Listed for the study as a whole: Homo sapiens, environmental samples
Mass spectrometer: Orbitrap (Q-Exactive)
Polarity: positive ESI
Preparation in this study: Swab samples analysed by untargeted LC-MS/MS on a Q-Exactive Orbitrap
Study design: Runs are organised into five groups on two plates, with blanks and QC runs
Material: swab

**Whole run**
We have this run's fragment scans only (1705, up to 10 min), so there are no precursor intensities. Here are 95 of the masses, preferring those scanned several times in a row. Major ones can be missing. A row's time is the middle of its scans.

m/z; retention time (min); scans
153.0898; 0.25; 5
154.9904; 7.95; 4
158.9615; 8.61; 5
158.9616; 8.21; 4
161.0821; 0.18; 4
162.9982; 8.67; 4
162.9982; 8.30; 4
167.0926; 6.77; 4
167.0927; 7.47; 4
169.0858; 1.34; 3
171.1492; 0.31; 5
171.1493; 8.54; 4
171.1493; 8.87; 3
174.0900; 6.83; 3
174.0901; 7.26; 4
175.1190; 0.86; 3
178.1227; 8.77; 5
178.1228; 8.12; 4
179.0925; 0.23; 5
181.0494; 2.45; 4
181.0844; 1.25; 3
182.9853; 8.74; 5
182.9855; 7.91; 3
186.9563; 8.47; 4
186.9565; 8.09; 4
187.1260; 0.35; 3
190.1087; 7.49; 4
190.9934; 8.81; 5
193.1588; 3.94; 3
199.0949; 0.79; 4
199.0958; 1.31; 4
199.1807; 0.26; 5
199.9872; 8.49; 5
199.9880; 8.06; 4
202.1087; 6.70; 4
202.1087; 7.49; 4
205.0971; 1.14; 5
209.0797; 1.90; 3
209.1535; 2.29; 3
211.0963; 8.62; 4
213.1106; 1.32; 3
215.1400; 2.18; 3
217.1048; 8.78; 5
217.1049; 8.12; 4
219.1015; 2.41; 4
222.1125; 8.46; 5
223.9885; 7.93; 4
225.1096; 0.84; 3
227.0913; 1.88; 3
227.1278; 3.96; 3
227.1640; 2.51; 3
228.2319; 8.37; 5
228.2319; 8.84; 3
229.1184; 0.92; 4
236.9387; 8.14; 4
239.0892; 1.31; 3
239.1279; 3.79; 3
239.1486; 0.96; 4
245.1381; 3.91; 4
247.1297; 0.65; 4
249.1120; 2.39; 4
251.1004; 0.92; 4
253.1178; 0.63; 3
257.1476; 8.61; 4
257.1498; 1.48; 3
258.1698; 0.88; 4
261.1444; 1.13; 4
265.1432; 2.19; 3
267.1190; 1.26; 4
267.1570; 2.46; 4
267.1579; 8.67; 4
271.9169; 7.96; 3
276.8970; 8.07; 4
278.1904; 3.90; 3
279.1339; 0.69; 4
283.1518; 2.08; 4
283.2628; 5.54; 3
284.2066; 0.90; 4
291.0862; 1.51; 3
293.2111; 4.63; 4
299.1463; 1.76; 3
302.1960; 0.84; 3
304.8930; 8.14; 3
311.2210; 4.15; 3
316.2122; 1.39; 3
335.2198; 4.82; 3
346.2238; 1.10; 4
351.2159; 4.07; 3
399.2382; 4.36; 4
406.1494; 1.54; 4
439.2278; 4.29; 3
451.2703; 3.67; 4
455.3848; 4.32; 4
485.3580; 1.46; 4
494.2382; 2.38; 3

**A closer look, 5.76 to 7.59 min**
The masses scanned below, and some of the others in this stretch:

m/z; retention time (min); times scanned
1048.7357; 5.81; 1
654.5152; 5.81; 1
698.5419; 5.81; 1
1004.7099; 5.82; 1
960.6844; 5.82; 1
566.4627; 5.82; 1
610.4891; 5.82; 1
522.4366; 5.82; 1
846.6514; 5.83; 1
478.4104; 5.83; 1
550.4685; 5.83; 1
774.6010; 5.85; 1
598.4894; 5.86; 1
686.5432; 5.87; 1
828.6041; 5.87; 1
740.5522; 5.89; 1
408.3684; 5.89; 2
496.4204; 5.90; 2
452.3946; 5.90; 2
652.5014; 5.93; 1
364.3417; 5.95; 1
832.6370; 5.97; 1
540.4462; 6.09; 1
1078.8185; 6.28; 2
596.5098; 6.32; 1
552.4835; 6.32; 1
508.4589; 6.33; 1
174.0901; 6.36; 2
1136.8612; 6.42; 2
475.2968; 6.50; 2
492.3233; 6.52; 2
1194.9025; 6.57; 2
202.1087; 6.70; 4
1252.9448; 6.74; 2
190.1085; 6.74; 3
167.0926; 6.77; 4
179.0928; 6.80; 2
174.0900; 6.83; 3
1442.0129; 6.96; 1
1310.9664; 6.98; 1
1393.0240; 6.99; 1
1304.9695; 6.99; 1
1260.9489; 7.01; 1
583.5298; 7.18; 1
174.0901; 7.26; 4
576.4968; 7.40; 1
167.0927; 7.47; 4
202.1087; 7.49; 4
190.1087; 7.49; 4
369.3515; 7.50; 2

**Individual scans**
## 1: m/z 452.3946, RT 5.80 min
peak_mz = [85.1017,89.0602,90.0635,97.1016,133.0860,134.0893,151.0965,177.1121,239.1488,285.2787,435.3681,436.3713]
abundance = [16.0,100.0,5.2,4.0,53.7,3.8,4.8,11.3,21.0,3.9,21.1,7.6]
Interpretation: [M+NH4]+ of C24H50O6; a weak lead is CCCCCCCCCCCCCCOCCOCCOCCOCCOCCO or something close to it. Estimated probability 0.55. Likely class: Organooxygen compounds.
Peaks: 435.3681 C24H51O6+ loss of NH3; 239.1488 C10H23O6+; 151.0965 C6H15O4+; 85.1017 C6H13+

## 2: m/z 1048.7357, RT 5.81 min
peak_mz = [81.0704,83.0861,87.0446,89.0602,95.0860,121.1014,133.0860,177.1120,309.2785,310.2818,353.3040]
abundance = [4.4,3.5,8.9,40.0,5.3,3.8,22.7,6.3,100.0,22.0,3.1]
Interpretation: Best ion formula, uncertain: C52H106NO19+. Estimated probability 0.69.
Structure candidates for C52H102O19 [M+NH4]+, most likely first: 19% CCCCCCCCC=CCCCCCCCC(=O)OCCOCCOCCOCCOCCOCCOCCOCCOCCOCCOCCOCCOCCOCCOCCOCCOCCO (in silico); 81% none of these
Peaks: 309.2785 C20H37O2+; 177.1120 C8H17O4+; 133.0860 C6H13O3+; 95.0860 C7H11+; 89.0602 C4H9O2+; 87.0446 C4H7O2+; 81.0704 C6H9+

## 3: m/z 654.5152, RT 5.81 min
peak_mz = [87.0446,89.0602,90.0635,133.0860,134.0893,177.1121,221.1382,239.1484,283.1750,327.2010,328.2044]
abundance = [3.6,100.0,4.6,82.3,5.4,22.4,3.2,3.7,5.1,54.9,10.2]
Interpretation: Ion C34H72NO10+, likely [M+NH4]+ of C34H68O10; structure open. Estimated probability 0.81.
Peaks: 327.2010 C14H31O8+; 283.1750 C12H27O7+

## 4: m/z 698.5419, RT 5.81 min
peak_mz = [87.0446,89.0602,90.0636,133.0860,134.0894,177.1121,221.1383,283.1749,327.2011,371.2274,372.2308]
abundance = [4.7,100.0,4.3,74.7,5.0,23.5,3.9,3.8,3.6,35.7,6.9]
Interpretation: Ion C36H76NO11+, likely [M+NH4]+ of C36H72O11; structure open. Estimated probability 0.90.
Peaks: 371.2274 C16H35O9+; 177.1121 C8H17O4+; 133.0860 C6H13O3+; 89.0602 C4H9O2+; 87.0446 C4H7O2+

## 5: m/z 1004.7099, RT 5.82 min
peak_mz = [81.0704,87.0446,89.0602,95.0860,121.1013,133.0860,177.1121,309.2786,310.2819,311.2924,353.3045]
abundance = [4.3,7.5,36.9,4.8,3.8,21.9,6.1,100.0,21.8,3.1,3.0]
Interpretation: Best ion formula, uncertain: C50H102NO18+. This ion alone may not settle the call. Estimated probability 0.71.
Peaks: 309.2786 C20H37O2+; 177.1121 C8H17O4+; 133.0860 C6H13O3+; 95.0860 C7H11+; 89.0602 C4H9O2+; 87.0446 C4H7O2+; 81.0704 C6H9+

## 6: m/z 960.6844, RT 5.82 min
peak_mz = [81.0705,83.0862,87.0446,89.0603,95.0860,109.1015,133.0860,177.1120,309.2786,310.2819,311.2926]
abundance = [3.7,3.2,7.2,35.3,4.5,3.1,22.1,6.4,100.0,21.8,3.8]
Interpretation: By mass alone: 133.0860 C6H13O3+, 89.0603 C4H9O2+, 87.0446 C4H7O2+.

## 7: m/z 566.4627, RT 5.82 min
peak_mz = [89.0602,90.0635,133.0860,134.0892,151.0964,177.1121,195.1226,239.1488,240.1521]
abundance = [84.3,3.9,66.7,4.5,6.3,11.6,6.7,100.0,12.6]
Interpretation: Ion C30H64NO8+, likely [M+NH4]+ of C30H60O8; structure open. Estimated probability 0.88.
Peaks: 239.1488 C10H23O6+; 195.1226 C8H19O5+; 151.0964 C6H15O4+

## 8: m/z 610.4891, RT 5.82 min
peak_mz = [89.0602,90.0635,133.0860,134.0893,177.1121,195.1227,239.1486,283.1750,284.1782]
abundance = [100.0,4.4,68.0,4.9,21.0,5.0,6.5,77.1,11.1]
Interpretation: Best ion formula, uncertain: C32H68NO9+. Estimated probability 0.58.
Peaks: 283.1750 C12H27O7+; 239.1486 C10H23O6+; 195.1227 C8H19O5+

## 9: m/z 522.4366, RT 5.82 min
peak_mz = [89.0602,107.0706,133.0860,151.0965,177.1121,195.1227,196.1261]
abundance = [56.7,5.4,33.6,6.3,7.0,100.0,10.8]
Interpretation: Ion C28H60NO7+, likely [M+NH4]+ of C28H56O7; structure open. This scan alone may not settle the call. Estimated probability 0.92.
Peaks: 195.1227 C8H19O5+; 151.0965 C6H15O4+; 107.0706 C4H11O3+

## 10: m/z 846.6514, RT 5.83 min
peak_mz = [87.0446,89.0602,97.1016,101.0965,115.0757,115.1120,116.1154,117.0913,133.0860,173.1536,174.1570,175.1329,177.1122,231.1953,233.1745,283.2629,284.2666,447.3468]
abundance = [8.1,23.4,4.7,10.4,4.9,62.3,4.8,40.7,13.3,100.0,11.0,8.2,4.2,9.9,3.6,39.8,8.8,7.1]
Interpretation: Ion C43H92NO14+, likely [M+NH4]+ of C43H88O14; structure open. Estimated probability 0.76. Likely class: Organooxygen compounds.
Structure candidates for C43H88O14 [M+NH4]+, most likely first: 5% CCCCOC(C)COC(C)COC(C)COC(C)COC(C)COC(C)COC(C)COC(C)COC(C)COC(C)COC(C)COC(C)COC(C)CO; 4% CCCCOCC(C)OCC(C)OCC(C)OCC(C)OCC(C)OCC(C)OCC(C)OCC(C)OCC(C)OCC(C)OCC(C)OCC(C)OCC(C)O (in silico); 3% CCCCOCCCOCCCOCCCOCCCOCCCOCCCOCCCOCCCOCCCOCCCOCCCOCCCOCCCO; 88% none of these
Peaks: 447.3468 C28H47O4+; 283.2629 C18H35O2+; 231.1953 C13H27O3+; 177.1122 C8H17O4+; 175.1329 C9H19O3+; 173.1536 C10H21O2+; 133.0860 C6H13O3+; 117.0913 C6H13O2+; 115.1120 C7H15O+; 115.0757 C6H11O2+; 101.0965 C6H13O+; 97.1016 C7H13+; 89.0602 C4H9O2+; 87.0446 C4H7O2+

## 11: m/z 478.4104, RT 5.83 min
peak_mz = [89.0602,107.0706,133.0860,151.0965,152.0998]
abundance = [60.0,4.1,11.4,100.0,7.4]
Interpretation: Tentative formulas, best first: C26H56NO6+, score 0.87. If C26H56NO6+: fragment formulas: 151.0965 C6H15O4+, 107.0706 C4H11O3+.

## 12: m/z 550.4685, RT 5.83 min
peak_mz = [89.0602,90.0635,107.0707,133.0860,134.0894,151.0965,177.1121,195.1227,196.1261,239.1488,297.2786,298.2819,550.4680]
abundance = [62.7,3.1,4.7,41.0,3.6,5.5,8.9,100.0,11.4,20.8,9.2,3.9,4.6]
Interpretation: Best ion formula, uncertain: C30H64NO7+. This ion alone may not settle the call. Estimated probability 0.65.
Peaks: 550.4680 C30H64NO7+ (precursor); 297.2786 C19H37O2+; 239.1488 C10H23O6+; 195.1227 C8H19O5+; 151.0965 C6H15O4+; 107.0707 C4H11O3+

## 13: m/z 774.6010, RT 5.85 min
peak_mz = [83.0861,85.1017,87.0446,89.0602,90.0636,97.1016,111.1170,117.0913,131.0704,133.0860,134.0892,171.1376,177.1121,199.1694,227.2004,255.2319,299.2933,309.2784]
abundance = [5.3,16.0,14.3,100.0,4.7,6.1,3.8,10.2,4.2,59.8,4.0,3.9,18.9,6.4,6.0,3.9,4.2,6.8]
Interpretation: By mass alone: 133.0860 C6H13O3+, 117.0913 C6H13O2+, 97.1016 C7H13+, 89.0602 C4H9O2+, 87.0446 C4H7O2+, 85.1017 C6H13+, 83.0861 C6H11+.

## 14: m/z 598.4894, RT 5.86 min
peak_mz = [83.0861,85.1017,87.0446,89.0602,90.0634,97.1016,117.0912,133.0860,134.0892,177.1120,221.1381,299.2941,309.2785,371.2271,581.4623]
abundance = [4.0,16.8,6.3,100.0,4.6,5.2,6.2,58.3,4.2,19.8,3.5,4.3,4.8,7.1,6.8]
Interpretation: [M+NH4]+ of C31H64O9; a weak lead is CCCCCCCCCCCCCCCOCCOCCOCCOCCOCCOCCOCCOCCO or something close to it. Estimated probability 0.68. Likely class: Organooxygen compounds.
Peaks: 581.4623 C31H65O9+ loss of NH3; 371.2271 C16H35O9+; 309.2785 C20H37O2+; 299.2941 C19H39O2+; 117.0912 C6H13O2+; 97.1016 C7H13+; 87.0446 C4H7O2+; 85.1017 C6H13+; 83.0861 C6H11+

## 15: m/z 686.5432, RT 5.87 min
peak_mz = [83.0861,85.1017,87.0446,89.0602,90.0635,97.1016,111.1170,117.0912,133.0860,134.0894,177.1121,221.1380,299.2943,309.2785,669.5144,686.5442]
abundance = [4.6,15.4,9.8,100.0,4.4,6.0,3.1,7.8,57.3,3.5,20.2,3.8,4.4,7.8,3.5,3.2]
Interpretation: [M+NH4]+ of C35H72O11; a weak lead is CCCCCCCCCCCCCCCOCCOCCOCCOCCOCCOCCOCCOCCOCCOCCO or something close to it. Estimated probability 0.62. Likely class: Organooxygen compounds.
Peaks: 686.5442 C35H76NO11+ (precursor); 309.2785 C20H37O2+; 299.2943 C19H39O2+; 177.1121 C8H17O4+; 133.0860 C6H13O3+; 117.0912 C6H13O2+; 97.1016 C7H13+; 89.0602 C4H9O2+; 87.0446 C4H7O2+; 85.1017 C6H13+; 83.0861 C6H11+

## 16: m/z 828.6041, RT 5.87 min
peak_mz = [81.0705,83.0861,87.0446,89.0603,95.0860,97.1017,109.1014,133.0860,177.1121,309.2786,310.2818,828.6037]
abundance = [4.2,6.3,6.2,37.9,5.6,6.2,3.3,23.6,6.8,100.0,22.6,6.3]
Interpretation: [M+NH4]+ of C42H82O14; a weak lead is CCCCCCCCC=CCCCCCCCC(=O)OCCOCCOCCOCCOCCOCCOCCOCCOCCOCCOCCOCCO or something close to it. Estimated probability 0.68.
Peaks: 828.6037 C42H86NO14+ (precursor); 309.2786 C20H37O2+; 177.1121 C8H17O4+; 133.0860 C6H13O3+; 97.1017 C7H13+; 95.0860 C7H11+; 89.0603 C4H9O2+; 87.0446 C4H7O2+; 83.0861 C6H11+; 81.0705 C6H9+

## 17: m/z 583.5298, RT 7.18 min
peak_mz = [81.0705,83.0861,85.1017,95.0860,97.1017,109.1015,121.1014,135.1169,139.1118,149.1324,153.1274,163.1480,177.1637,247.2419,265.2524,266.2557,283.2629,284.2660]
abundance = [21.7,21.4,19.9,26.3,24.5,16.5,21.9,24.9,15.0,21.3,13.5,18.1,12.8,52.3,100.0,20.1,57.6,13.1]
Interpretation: Ion C36H71O5+, likely [M+H]+ of C36H70O5; structure open. Estimated probability 0.93. Likely class: Fatty Acyls.
Structure candidates for C36H70O5 [M+H]+, most likely first: 13% 12-(12-hydroxyoctadecanoyloxy)octadecanoic acid, CCCCCCC(O)CCCCCCCCCCC(=O)OC(CCCCCC)CCCCCCCCCCC(=O)O; 6% 12-(7-hydroxyoctadecanoyloxy)octadecanoic acid, CCCCCCCCCCCC(O)CCCCCC(=O)OC(CCCCCC)CCCCCCCCCCC(=O)O; 81% none of these
Peaks: 283.2629 C18H35O2+; 265.2524 C18H33O+; 247.2419 C18H31+; 177.1637 C13H21+; 163.1480 C12H19+; 153.1274 C10H17O+; 149.1324 C11H17+; 139.1118 C9H15O+; 135.1169 C10H15+; 121.1014 C9H13+; 109.1015 C8H13+; 97.1017 C7H13+; 95.0860 C7H11+; 85.1017 C6H13+; 83.0861 C6H11+; 81.0705 C6H9+

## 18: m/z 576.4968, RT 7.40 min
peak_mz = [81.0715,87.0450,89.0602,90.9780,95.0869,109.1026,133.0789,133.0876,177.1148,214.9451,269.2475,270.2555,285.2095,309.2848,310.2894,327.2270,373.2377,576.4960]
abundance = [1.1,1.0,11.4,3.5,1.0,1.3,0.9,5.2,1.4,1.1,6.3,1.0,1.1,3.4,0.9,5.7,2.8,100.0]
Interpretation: The ion is C34H67NNaO4+. This ion alone may not settle the call.

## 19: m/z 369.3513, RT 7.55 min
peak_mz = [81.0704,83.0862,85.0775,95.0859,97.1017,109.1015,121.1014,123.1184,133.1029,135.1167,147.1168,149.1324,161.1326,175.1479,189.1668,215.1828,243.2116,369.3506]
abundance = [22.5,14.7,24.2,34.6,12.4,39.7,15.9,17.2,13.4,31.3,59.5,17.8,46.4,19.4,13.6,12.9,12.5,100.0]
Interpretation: The ion is C27H45+. Estimated probability 1.00. Likely class: Steroids and steroid derivatives.
Peaks: 369.3506 C27H45+ (precursor); 243.2116 C18H27+; 175.1479 C13H19+; 161.1326 C12H17+; 149.1324 C11H17+; 147.1168 C11H15+; 135.1167 C10H15+; 121.1014 C9H13+; 109.1015 C8H13+; 97.1017 C7H13+; 95.0859 C7H11+; 83.0862 C6H11+; 81.0704 C6H9+

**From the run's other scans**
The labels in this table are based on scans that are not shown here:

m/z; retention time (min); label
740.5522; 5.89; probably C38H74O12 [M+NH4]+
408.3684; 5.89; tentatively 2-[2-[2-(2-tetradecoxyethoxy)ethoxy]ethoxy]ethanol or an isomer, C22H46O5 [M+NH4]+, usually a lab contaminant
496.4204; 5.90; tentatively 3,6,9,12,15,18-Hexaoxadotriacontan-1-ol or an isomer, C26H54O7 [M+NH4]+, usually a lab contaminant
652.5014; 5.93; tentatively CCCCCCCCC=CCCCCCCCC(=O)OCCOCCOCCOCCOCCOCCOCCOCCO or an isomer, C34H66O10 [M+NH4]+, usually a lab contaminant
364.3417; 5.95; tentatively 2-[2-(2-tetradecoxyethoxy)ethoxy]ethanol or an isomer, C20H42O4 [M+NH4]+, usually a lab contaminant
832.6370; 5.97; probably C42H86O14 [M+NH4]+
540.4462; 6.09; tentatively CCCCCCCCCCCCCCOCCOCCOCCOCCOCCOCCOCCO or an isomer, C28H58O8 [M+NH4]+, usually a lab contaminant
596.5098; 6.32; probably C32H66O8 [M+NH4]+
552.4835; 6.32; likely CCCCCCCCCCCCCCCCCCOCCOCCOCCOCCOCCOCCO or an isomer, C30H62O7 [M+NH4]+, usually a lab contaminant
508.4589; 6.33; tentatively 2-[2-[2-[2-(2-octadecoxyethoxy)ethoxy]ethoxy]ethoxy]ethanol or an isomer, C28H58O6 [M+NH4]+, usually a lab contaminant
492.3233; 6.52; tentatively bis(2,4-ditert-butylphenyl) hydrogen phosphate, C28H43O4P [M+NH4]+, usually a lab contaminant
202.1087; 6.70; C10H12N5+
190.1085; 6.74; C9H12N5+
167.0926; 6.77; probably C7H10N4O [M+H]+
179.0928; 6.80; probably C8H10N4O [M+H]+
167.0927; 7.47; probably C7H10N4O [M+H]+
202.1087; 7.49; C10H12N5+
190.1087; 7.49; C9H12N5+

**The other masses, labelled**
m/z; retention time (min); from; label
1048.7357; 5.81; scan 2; tentatively C52H106NO19+
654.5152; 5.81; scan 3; probably C34H68O10 [M+NH4]+, in a PEG-type series, so probably a contaminant
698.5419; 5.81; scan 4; probably C36H72O11 [M+NH4]+, in a PEG-type series, so probably a contaminant
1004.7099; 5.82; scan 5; tentatively C50H102NO18+
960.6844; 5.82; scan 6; unknown
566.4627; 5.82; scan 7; probably C30H60O8 [M+NH4]+, in a PEG-type series, so probably a contaminant
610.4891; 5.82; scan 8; tentatively C32H68NO9+, in a PEG-type series, so probably a contaminant
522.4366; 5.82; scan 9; probably C28H56O7 [M+NH4]+, in a PEG-type series, so probably a contaminant
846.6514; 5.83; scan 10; probably C43H88O14 [M+NH4]+
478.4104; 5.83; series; probably a PEG-type polymer or detergent, one of a series with steps of C2H4O
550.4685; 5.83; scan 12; tentatively C30H64NO7+
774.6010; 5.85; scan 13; unknown
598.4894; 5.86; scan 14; tentatively CCCCCCCCCCCCCCCOCCOCCOCCOCCOCCOCCOCCOCCO or an isomer, C31H64O9 [M+NH4]+, usually a lab contaminant
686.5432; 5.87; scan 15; tentatively CCCCCCCCCCCCCCCOCCOCCOCCOCCOCCOCCOCCOCCOCCOCCO or an isomer, C35H72O11 [M+NH4]+, usually a lab contaminant
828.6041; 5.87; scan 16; tentatively CCCCCCCCC=CCCCCCCCC(=O)OCCOCCOCCOCCOCCOCCOCCOCCOCCOCCOCCOCCO or an isomer, C42H82O14 [M+NH4]+, usually a lab contaminant
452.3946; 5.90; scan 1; tentatively CCCCCCCCCCCCCCOCCOCCOCCOCCOCCO or an isomer, C24H50O6 [M+NH4]+, usually a lab contaminant
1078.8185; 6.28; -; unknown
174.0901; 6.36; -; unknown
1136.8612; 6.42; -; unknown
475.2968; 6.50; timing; probably [M+H]+ of the molecule that gives 492.3233 (C28H43O4P), usually a lab contaminant
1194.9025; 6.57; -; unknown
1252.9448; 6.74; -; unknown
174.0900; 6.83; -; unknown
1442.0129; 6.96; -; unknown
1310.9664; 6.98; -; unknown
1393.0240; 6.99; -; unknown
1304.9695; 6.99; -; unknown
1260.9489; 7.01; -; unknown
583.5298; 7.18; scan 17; probably C36H70O5 [M+H]+
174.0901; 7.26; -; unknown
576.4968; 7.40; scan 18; probably C34H67NNaO4+
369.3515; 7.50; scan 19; C27H45+

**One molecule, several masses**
- At 6.52 min, 2 masses probably come from one molecule, tentatively bis(2,4-ditert-butylphenyl) hydrogen phosphate (C28H43O4P), usually a lab contaminant: 492.3233 [M+NH4]+ and 475.2968 [M+H]+.